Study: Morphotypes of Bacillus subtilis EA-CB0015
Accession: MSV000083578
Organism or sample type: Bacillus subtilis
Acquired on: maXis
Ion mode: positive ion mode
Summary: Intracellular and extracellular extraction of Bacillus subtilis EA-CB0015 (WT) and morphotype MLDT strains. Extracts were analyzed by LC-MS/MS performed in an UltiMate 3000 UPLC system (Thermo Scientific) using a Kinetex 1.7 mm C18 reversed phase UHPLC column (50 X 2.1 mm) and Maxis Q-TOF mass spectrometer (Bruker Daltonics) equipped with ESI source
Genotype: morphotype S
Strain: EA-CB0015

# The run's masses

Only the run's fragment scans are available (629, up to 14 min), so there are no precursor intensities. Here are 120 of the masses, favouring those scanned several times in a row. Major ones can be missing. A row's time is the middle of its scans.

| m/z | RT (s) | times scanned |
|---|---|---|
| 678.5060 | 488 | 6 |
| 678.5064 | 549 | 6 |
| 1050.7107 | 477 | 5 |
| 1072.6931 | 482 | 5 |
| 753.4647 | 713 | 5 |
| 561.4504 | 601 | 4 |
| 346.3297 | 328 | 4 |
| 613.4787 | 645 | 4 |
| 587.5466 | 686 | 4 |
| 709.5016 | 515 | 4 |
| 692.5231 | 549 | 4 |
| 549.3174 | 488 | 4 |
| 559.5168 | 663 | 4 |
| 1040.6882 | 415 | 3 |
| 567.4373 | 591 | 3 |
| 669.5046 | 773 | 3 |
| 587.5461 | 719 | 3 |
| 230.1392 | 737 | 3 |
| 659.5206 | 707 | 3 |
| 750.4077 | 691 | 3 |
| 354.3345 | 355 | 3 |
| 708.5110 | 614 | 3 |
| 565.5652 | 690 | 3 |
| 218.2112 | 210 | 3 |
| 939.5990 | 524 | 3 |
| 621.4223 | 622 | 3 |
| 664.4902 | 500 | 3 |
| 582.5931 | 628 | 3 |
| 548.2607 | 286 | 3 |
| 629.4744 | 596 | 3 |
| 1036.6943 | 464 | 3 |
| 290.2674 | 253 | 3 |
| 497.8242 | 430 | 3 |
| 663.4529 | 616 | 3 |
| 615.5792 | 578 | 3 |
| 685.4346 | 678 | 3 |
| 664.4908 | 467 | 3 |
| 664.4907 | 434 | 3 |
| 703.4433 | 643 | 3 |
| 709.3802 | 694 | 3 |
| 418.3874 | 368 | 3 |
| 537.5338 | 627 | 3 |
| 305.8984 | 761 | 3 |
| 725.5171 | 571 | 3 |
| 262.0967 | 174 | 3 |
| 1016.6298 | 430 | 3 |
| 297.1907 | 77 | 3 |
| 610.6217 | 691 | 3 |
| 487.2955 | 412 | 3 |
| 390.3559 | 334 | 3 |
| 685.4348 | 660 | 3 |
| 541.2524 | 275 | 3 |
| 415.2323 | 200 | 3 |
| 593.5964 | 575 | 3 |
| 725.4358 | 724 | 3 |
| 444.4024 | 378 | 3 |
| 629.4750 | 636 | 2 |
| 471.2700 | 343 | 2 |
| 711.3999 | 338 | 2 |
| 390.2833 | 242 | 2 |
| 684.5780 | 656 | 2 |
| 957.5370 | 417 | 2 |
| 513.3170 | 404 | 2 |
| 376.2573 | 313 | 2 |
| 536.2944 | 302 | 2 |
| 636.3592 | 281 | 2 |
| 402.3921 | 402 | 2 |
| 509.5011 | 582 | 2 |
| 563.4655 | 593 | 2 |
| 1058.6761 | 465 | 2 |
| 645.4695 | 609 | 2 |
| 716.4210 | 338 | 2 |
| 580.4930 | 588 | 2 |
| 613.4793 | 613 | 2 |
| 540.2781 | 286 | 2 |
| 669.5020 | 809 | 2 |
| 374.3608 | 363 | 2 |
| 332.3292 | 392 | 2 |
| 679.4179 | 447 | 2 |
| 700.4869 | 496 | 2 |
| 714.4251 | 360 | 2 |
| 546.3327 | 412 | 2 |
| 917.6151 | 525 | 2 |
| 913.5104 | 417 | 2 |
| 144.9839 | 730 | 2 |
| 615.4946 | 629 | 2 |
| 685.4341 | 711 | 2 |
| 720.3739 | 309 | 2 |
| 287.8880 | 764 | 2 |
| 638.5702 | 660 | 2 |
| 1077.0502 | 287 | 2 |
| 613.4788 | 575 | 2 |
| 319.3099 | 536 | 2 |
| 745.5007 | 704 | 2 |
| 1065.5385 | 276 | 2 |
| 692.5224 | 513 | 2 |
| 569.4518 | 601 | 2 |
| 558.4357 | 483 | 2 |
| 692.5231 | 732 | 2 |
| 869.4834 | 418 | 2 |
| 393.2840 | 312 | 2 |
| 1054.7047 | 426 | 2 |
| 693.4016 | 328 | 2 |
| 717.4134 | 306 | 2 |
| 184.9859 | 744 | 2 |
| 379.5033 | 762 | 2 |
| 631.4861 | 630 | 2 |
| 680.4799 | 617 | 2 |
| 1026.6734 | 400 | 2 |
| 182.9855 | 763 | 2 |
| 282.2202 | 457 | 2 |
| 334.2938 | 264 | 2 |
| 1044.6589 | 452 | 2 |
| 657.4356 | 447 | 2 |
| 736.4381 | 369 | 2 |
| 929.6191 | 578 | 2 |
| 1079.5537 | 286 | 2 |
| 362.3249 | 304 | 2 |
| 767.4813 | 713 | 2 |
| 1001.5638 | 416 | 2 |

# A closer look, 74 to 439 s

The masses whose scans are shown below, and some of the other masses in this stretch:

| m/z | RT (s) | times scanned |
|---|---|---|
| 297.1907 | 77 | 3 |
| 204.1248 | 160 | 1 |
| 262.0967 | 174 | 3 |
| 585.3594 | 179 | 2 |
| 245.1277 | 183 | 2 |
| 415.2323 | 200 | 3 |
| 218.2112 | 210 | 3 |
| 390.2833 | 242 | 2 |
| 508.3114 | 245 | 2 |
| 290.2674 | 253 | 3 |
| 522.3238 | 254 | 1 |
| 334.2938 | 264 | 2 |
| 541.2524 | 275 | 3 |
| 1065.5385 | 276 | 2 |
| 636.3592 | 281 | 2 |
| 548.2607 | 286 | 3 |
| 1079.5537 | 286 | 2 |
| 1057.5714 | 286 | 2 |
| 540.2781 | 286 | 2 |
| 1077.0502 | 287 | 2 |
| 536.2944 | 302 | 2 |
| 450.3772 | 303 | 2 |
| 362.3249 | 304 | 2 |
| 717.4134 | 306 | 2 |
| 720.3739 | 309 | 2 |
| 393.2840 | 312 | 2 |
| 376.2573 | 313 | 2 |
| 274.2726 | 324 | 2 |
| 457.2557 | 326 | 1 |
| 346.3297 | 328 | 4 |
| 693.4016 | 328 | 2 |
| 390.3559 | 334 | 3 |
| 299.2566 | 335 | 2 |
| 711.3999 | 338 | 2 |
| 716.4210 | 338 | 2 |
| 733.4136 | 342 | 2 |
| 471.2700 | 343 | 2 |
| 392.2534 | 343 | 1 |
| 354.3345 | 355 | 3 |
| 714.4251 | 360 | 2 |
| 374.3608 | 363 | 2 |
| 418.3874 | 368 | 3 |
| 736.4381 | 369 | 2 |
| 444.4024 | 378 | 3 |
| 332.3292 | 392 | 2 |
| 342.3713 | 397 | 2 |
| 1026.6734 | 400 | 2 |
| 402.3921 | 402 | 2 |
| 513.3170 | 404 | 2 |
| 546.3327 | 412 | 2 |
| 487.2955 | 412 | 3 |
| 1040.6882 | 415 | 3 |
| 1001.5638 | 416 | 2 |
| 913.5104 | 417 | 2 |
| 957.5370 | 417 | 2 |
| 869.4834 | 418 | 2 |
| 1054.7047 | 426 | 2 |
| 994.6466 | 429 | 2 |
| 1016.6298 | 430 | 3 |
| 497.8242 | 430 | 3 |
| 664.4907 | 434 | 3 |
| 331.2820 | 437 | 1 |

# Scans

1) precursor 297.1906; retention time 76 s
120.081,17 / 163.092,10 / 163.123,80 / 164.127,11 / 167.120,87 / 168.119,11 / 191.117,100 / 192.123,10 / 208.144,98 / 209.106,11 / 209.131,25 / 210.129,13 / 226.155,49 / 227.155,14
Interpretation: Tentative composition C14H25N4O3+. This scan alone may not settle the call.
Peak formulas, by exact mass: 120.081 = C8H10N+ loss of C6H15N3O3 | 163.123 = C10H15N2+ loss of C4H10N2O3 | 167.120 = C9H15N2O+ loss of C5H10N2O2 | 191.117 = C11H15N2O+ loss of C3H10N2O2 | 208.144 = C11H18N3O+ loss of C3H7NO2 | 226.155 = C11H20N3O2+ loss of C3H5NO

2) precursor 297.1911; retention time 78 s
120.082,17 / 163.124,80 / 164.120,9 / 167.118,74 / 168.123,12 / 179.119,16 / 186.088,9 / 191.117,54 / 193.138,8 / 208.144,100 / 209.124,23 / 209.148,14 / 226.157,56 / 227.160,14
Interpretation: Tentative composition C14H25N4O3+.
Peak formulas, by exact mass: 120.082 = C8H10N+ loss of C6H15N3O3 | 163.124 = C10H15N2+ loss of C4H10N2O3 | 167.118 = C9H15N2O+ loss of C5H10N2O2 | 179.119 = C10H15N2O+ loss of C4H10N2O2 | 186.088 = C7H12N3O3+ loss of C7H13N | 191.117 = C11H15N2O+ loss of C3H10N2O2 | 208.144 = C11H18N3O+ loss of C3H7NO2

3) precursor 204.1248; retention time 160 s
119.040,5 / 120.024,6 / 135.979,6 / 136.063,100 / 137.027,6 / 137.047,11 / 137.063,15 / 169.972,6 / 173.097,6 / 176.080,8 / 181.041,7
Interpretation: Likely formula C10H13N5 ([M+H]+, ion C10H14N5+). Likely class: Imidazopyrimidines.
Ranked candidates for C10H13N5 [M+H]+: CC(C)=CCn1cnc2ncnc-2c1N: 12% | 3-(3-methylbut-2-enyl)-9H-purin-6-imine, CC(C)=CCn1cnc(=N)c2nc[nH]c21: 3% | not listed: 85%
Peak formulas, by exact mass: 136.063 = C5H6N5+ loss of C5H8

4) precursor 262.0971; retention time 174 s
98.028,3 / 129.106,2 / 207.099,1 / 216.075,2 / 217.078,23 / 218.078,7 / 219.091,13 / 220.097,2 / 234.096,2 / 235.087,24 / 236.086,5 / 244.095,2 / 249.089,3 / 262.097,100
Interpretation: Likely formula C16H11N3O ([M+H]+, ion C16H12N3O+). This scan alone may not settle the call.
Peak formulas, by exact mass: 217.078 = C15H9N2+ loss of CH3NO | 219.091 = C15H11N2+ loss of HNCO | 235.087 = C15H11N2O+ loss of HCN | 262.097 = precursor

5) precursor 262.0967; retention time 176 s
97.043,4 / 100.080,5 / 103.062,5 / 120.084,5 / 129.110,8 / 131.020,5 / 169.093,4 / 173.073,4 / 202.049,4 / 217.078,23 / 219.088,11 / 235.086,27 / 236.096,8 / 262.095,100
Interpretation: Losses from the precursor: HCN to 235.086, CH3NO to 217.078.

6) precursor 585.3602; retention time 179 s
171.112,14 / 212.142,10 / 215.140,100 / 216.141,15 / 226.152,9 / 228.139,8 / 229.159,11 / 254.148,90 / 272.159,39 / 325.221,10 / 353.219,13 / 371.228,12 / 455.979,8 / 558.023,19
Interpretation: Likely formula C27H48N6O8 ([M+H]+, ion C27H49N6O8+). Likely class: Polypeptides.
Peak formulas, by exact mass: 215.140 = C10H19N2O3+ | 226.152 = C6H20N5O4+ | 228.139 = C15H18NO+ | 229.159 = C16H21O+

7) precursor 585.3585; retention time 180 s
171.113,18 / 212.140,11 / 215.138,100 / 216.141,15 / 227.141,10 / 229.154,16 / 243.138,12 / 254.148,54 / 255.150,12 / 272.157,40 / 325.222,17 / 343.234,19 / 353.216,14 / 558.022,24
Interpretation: Likely formula C27H48N6O8 ([M+H]+, ion C27H49N6O8+). Likely class: Polypeptides. This scan alone may not settle the call.
Peak formulas, by exact mass: 171.113 = C8H15N2O2+ | 212.140 = C10H18N3O2+ | 227.141 = C11H19N2O3+ | 254.148 = C7H20N5O5+ | 272.157 = C7H22N5O6+

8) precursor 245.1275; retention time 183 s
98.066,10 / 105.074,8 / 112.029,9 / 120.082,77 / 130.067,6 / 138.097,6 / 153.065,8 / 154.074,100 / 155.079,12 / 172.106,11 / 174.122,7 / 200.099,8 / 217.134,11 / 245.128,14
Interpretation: Likely formula C14H16N2O2 ([M+H]+, ion C14H17N2O2+). Likely class: Carboxylic acids and derivatives.
Ranked candidates for C14H16N2O2 [M+H]+: cyclo(L-Phe-D-Pro), O=C1NC(Cc2ccccc2)C(=O)N2CCCC12: 26% | not listed: 74%
Peak formulas, by exact mass: 120.082 = C8H10N+ loss of C6H7NO2 | 130.067 = C9H8N+ loss of C5H9NO2 | 217.134 = C13H17N2O+ loss of CO | 245.128 = precursor

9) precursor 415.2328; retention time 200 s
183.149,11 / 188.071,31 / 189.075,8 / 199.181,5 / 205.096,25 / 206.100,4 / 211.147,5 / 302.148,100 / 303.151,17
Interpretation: [M+H]+ of C22H30N4O4; a weak lead is CCC(C)C(N)C(=O)N1CCCC1C(=O)NC(Cc1c[nH]c2ccccc12)C(=O)O or something close to it. Likely class: Carboxylic acids and derivatives.
Ranked candidates for C22H30N4O4 [M+H]+: CCC(C)C(N)C(=O)N1CCCC1C(=O)NC(Cc1c[nH]c2ccccc12)C(=O)O: 24% | CC(C)CC(N)C(=O)N1CCCC1C(=O)NC(Cc1c[nH]c2ccccc12)C(=O)O: 16% | not listed: 60%
Peak formulas, by exact mass: 183.149 = C10H19N2O+ | 188.071 = C11H10NO2+ | 199.181 = C11H23N2O+ | 211.147 = C16H19+ | 302.148 = C16H20N3O3+ loss of C6H11NO

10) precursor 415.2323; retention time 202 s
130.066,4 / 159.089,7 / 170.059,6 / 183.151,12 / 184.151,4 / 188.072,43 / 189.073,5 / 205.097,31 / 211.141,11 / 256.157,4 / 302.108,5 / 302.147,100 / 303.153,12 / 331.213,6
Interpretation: Composition C22H31N4O4+; not identified further.

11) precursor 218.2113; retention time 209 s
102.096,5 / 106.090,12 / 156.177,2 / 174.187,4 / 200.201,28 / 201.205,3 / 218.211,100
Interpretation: Likely formula C12H27NO2 ([M+H]+, ion C12H28NO2+). Likely class: Organonitrogen compounds.
Ranked candidates for C12H27NO2 [M+H]+: 2-[2-hydroxyethyl(octyl)amino]ethanol, CCCCCCCCN(CCO)CCO: 43% | not listed: 57%
Peak formulas, by exact mass: 156.177 = C10H22N+ loss of C2H6O2 | 174.187 = C10H24NO+ loss of C2H4O | 200.201 = C12H26NO+ loss of H2O | 218.211 = precursor

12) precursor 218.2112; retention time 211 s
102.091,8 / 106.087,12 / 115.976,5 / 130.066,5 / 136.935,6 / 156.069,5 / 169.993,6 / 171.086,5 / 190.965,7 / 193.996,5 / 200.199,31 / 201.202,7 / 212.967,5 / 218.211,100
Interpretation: Tentative composition C12H28NO2+.

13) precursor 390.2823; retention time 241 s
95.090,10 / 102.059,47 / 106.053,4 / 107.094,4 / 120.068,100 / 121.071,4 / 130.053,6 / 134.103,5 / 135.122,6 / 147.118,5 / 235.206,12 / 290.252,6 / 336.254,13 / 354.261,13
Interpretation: Tentative composition C20H40NO6+. This scan alone may not settle the call. Some main peaks are unassigned, so the spectrum may be mixed.

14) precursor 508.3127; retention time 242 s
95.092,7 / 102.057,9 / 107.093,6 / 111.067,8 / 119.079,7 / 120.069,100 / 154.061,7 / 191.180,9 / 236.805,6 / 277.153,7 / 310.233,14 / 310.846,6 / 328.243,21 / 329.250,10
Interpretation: Tentative composition C24H46NO10+. This scan alone may not settle the call. Some main peaks are unassigned, so the spectrum may be mixed.

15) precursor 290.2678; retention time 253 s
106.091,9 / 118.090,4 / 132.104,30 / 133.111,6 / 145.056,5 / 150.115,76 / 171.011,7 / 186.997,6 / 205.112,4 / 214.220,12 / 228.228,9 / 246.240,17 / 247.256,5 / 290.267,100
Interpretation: Composition C16H36NO3+; not identified further. This scan alone may not settle the call. Some main peaks are unassigned, so the spectrum may be mixed.

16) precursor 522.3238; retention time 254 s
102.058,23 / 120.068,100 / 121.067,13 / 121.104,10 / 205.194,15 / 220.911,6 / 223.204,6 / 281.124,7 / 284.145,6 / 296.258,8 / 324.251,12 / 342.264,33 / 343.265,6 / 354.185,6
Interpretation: Tentative composition C25H48NO10+. This scan alone may not settle the call. Some main peaks are unassigned, so the spectrum may be mixed.

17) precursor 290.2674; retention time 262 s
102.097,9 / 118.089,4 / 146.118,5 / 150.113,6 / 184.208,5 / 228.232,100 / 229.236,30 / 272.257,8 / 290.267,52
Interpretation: Likely formula C16H35NO3 ([M+H]+, ion C16H36NO3+). This scan alone may not settle the call.
Ranked candidates for C16H35NO3 [M+H]+: N,N-bis(2-hydroxyethyl)dodecan-1-amine oxide, CCCCCCCCCCCC[N+]([O-])(CCO)CCO: 21% | 2-[decyl-[2-(2-hydroxyethoxy)ethyl]amino]ethanol, CCCCCCCCCCN(CCO)CCOCCO: 19% | 1-[bis(2-hydroxyethyl)amino]dodecan-2-ol, CCCCCCCCCCC(O)CN(CCO)CCO: 4% | not listed: 56%
Peak formulas, by exact mass: 146.118 = C7H16NO2+ loss of C9H20O | 150.113 = C6H16NO3+ loss of C10H20 | 184.208 = C12H26N+ loss of C4H10O3 | 228.232 = C14H30NO+ loss of C2H6O2 | 272.257 = C16H34NO2+ loss of H2O | 290.267 = precursor

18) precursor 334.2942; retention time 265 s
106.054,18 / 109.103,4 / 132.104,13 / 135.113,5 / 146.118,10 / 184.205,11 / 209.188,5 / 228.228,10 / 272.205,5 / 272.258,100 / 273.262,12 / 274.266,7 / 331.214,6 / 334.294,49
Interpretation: Small ions: 132.104 C6H14NO2+. Candidate ion formulas, none certain: C18H40NO4+, score 0.16.

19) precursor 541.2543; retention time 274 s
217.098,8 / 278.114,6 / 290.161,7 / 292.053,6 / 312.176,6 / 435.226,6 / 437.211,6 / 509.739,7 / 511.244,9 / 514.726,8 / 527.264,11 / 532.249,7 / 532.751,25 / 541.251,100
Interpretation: Losses from the precursor: CH2O to 511.244.

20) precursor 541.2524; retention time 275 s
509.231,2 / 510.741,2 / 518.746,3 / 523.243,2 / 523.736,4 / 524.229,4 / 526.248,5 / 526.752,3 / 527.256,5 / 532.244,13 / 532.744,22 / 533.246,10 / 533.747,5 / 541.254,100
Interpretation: Losses from the precursor: NH3 to 524.229, H2O to 523.243, CH4O to 509.231.

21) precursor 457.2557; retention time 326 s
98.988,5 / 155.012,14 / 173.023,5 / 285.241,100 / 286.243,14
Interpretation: A weak lead: LPG 14:0, C20H41O9P, [M+H]+.
Peak formulas, by exact mass: 285.241 = C17H33O3+ loss of C3H9O6P

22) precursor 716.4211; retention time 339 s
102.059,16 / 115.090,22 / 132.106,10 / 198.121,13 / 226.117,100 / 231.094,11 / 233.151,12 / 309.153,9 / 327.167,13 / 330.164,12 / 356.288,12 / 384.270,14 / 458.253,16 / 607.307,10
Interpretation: Formula C42H50FN9O ([M+H]+), rings plus double bonds: 22. No structure assigned.
Peak formulas, by exact mass: 309.153 = C18H18FN4+ | 327.167 = C15H19N8O+ | 330.164 = C23H21FN+ | 356.288 = C15H34N9O+ | 458.253 = C33H32NO+

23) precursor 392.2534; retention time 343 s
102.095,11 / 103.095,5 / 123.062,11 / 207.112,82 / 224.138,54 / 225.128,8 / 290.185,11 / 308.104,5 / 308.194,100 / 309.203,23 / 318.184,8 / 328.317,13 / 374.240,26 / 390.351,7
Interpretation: Likely formula C21H33N3O4 ([M+H]+, ion C21H34N3O4+). Likely class: Benzene and substituted derivatives. This scan alone may not settle the call.
Ranked candidates for C21H33N3O4 [M+H]+: CC(C)(C)C(=O)Nc1cc(NC(=O)C(C)(C)C)c(O)c(NC(=O)C(C)(C)C)c1 (in silico): 4% | CC(C)CC(=O)Nc1cc(NC(=O)CC(C)C)c(O)c(NC(=O)CC(C)C)c1 (in silico): 3% | CCCCC(=O)Nc1cc(NC(=O)CCCC)c(O)c(NC(=O)CCCC)c1 (in silico): 3% | not listed: 90%
Peak formulas, by exact mass: 207.112 = C11H15N2O2+ loss of C10H19NO2 | 224.138 = C11H18N3O2+ loss of C10H16O2 | 290.185 = C16H24N3O2+ loss of C5H10O2 | 318.184 = C17H24N3O3+ loss of C4H10O

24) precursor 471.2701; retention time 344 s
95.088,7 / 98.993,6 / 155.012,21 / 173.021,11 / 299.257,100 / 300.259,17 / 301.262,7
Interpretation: Lipid LPG 15:0 (C21H43O9P, [M+H]+); chains and positions are not fixed.
Peak formulas, by exact mass: 173.021 = C3H10O6P+ | 299.257 = C18H35O3+ loss of C3H9O6P

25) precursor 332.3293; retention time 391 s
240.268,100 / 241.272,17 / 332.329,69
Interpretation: Benzyl-dimethyl-tetradecylammonium, CCCCCCCCCCCCCC[N+](C)(C)Cc1ccccc1 or a close isomer (C23H42N, [M]+). Likely class: Benzene and substituted derivatives.
Peak formulas, by exact mass: 240.268 = C16H34N+ loss of C7H8 | 332.329 = precursor

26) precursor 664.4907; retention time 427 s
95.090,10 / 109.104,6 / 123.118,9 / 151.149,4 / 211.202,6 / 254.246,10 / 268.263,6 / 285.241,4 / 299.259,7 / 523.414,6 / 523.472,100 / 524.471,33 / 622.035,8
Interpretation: [M+H]+ of PE 30:0, C35H70NO8P (rule-based lipid annotation).
Peak formulas, by exact mass: 123.118 = C9H15+ | 151.149 = C11H19+ | 268.263 = C17H34NO+ | 285.241 = C17H33O3+ | 299.259 = C18H35O3+ | 523.414 = C28H60O6P+ loss of C7H11NO2 | 523.472 = C33H63O4+ loss of C2H8NO4P | 524.471 = C32H62NO4+ loss of C3H9O4P

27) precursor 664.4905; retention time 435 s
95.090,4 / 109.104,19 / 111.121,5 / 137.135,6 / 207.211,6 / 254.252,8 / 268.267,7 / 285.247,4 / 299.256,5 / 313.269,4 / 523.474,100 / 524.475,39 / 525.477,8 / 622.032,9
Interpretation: Level 3: PE 30:0 | C35H70NO8P | [M+H]+.
Peak formulas, by exact mass: 207.211 = C15H27+ | 268.267 = C17H34NO+ | 523.474 = C33H63O4+ loss of C2H8NO4P

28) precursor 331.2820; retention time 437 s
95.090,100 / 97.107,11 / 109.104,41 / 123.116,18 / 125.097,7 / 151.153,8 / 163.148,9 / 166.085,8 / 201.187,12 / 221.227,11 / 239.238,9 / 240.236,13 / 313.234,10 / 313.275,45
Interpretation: Composition C19H39O4+; not identified further. Some main peaks are unassigned, so the spectrum may be mixed.

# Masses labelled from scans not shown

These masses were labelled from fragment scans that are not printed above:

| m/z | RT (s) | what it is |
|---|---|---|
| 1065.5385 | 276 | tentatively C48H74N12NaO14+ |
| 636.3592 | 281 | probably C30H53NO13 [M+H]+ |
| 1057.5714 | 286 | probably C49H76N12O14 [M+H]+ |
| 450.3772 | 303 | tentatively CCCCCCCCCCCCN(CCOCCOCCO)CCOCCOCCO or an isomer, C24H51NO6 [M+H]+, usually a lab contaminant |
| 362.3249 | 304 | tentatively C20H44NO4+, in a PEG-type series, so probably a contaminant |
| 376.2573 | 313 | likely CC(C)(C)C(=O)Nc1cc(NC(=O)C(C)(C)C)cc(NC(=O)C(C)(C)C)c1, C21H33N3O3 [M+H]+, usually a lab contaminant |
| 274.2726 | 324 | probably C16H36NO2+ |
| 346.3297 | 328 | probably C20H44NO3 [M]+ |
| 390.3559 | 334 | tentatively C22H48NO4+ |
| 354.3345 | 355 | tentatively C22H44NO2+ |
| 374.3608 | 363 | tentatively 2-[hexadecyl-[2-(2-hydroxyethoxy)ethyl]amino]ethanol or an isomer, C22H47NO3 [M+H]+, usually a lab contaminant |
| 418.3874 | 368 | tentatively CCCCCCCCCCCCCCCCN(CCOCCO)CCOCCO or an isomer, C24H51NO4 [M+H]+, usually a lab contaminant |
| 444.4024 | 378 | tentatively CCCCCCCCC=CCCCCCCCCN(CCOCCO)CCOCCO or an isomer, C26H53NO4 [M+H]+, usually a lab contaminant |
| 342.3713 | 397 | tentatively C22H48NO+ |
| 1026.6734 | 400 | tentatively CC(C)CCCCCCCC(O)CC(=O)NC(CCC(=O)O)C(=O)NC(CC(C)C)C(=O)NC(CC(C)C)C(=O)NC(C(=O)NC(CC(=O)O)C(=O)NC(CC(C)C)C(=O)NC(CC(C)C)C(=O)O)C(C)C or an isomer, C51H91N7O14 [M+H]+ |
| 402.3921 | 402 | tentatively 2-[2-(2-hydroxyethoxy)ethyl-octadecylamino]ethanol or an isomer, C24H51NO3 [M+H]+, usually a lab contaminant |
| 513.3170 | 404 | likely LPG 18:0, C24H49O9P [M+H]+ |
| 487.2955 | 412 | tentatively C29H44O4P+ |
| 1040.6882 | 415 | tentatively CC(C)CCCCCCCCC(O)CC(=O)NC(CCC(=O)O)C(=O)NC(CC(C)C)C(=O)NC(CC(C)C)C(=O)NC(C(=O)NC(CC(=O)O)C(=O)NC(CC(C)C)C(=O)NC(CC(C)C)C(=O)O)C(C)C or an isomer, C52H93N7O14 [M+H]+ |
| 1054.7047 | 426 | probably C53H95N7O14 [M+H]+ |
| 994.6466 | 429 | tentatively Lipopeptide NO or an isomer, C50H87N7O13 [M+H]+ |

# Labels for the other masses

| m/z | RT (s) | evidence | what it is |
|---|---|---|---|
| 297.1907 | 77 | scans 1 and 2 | tentatively C14H25N4O3+ |
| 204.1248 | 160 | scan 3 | probably C10H13N5 [M+H]+ |
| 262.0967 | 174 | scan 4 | probably C16H11N3O [M+H]+ |
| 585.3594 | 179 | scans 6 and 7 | probably C27H48N6O8 [M+H]+ |
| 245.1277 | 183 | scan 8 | probably C14H16N2O2 [M+H]+ |
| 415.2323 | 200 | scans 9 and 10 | tentatively CCC(C)C(N)C(=O)N1CCCC1C(=O)NC(Cc1c[nH]c2ccccc12)C(=O)O or an isomer, C22H30N4O4 [M+H]+ |
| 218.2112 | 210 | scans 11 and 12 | probably C12H27NO2 [M+H]+ |
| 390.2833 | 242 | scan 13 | tentatively C20H40NO6+ (the spectrum may be mixed) |
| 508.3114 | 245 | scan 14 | tentatively C24H46NO10+ (the spectrum may be mixed) |
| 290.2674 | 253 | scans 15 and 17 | probably C16H35NO3 [M+H]+ |
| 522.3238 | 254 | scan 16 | tentatively C25H48NO10+ (the spectrum may be mixed) |
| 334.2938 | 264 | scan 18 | unlabelled |
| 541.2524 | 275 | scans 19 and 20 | unlabelled |
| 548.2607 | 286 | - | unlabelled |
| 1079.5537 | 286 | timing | probably [M+Na]+ of the molecule that gives 1057.5714 (C49H76N12O14) |
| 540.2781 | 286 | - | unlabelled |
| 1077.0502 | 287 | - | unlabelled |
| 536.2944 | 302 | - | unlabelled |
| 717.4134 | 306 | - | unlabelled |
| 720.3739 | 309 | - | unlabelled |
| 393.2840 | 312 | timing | probably [M+NH4]+ of the molecule that gives 376.2573 (C21H33N3O3), usually a lab contaminant |
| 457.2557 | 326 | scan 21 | tentatively LPG 14:0, C20H41O9P [M+H]+ |
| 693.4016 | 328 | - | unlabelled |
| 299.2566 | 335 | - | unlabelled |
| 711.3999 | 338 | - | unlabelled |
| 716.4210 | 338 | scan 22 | probably C42H50FN9O [M+H]+ |
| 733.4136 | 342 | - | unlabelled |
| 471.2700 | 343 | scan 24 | LPG 15:0, C21H43O9P [M+H]+ |
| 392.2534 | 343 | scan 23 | probably C21H33N3O4 [M+H]+ |
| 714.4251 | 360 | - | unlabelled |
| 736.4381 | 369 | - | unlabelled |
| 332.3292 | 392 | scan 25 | Benzyl-dimethyl-tetradecylammonium or an isomer, C23H42N [M]+, usually a lab contaminant |
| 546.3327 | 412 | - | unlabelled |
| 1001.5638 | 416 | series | likely a PEG-type polymer or detergent, in a series 44.026 Da apart in neutral mass |
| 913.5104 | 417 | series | likely a PEG-type polymer or detergent, in a series 44.026 Da apart in neutral mass |
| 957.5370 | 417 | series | likely a PEG-type polymer or detergent, in a series 44.026 Da apart in neutral mass |
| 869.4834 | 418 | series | likely a PEG-type polymer or detergent, in a series 44.026 Da apart in neutral mass |
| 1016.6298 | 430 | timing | probably [M+Na]+ of the molecule that gives 994.6466 (tentatively Lipopeptide NO or an isomer) |
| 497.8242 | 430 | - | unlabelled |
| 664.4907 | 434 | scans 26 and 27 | PE 30:0, C35H70NO8P [M+H]+ |
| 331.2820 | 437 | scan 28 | probably C19H39O4+ (the spectrum may be mixed) |

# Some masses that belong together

- At 286 s, 2 masses probably come from one molecule, C49H76N12O14: 1057.5714 [M+H]+ and 1079.5537 [M+Na]+.
- At 313 s, 2 masses probably come from one molecule, likely CC(C)(C)C(=O)Nc1cc(NC(=O)C(C)(C)C)cc(NC(=O)C(C)(C)C)c1 (C21H33N3O3), usually a lab contaminant: 376.2573 [M+H]+ and 393.2840 [M+NH4]+.
- At 429 s, 2 masses probably come from one molecule, tentatively Lipopeptide NO or an isomer (C50H87N7O13): 994.6466 [M+H]+ and 1016.6298 [M+Na]+.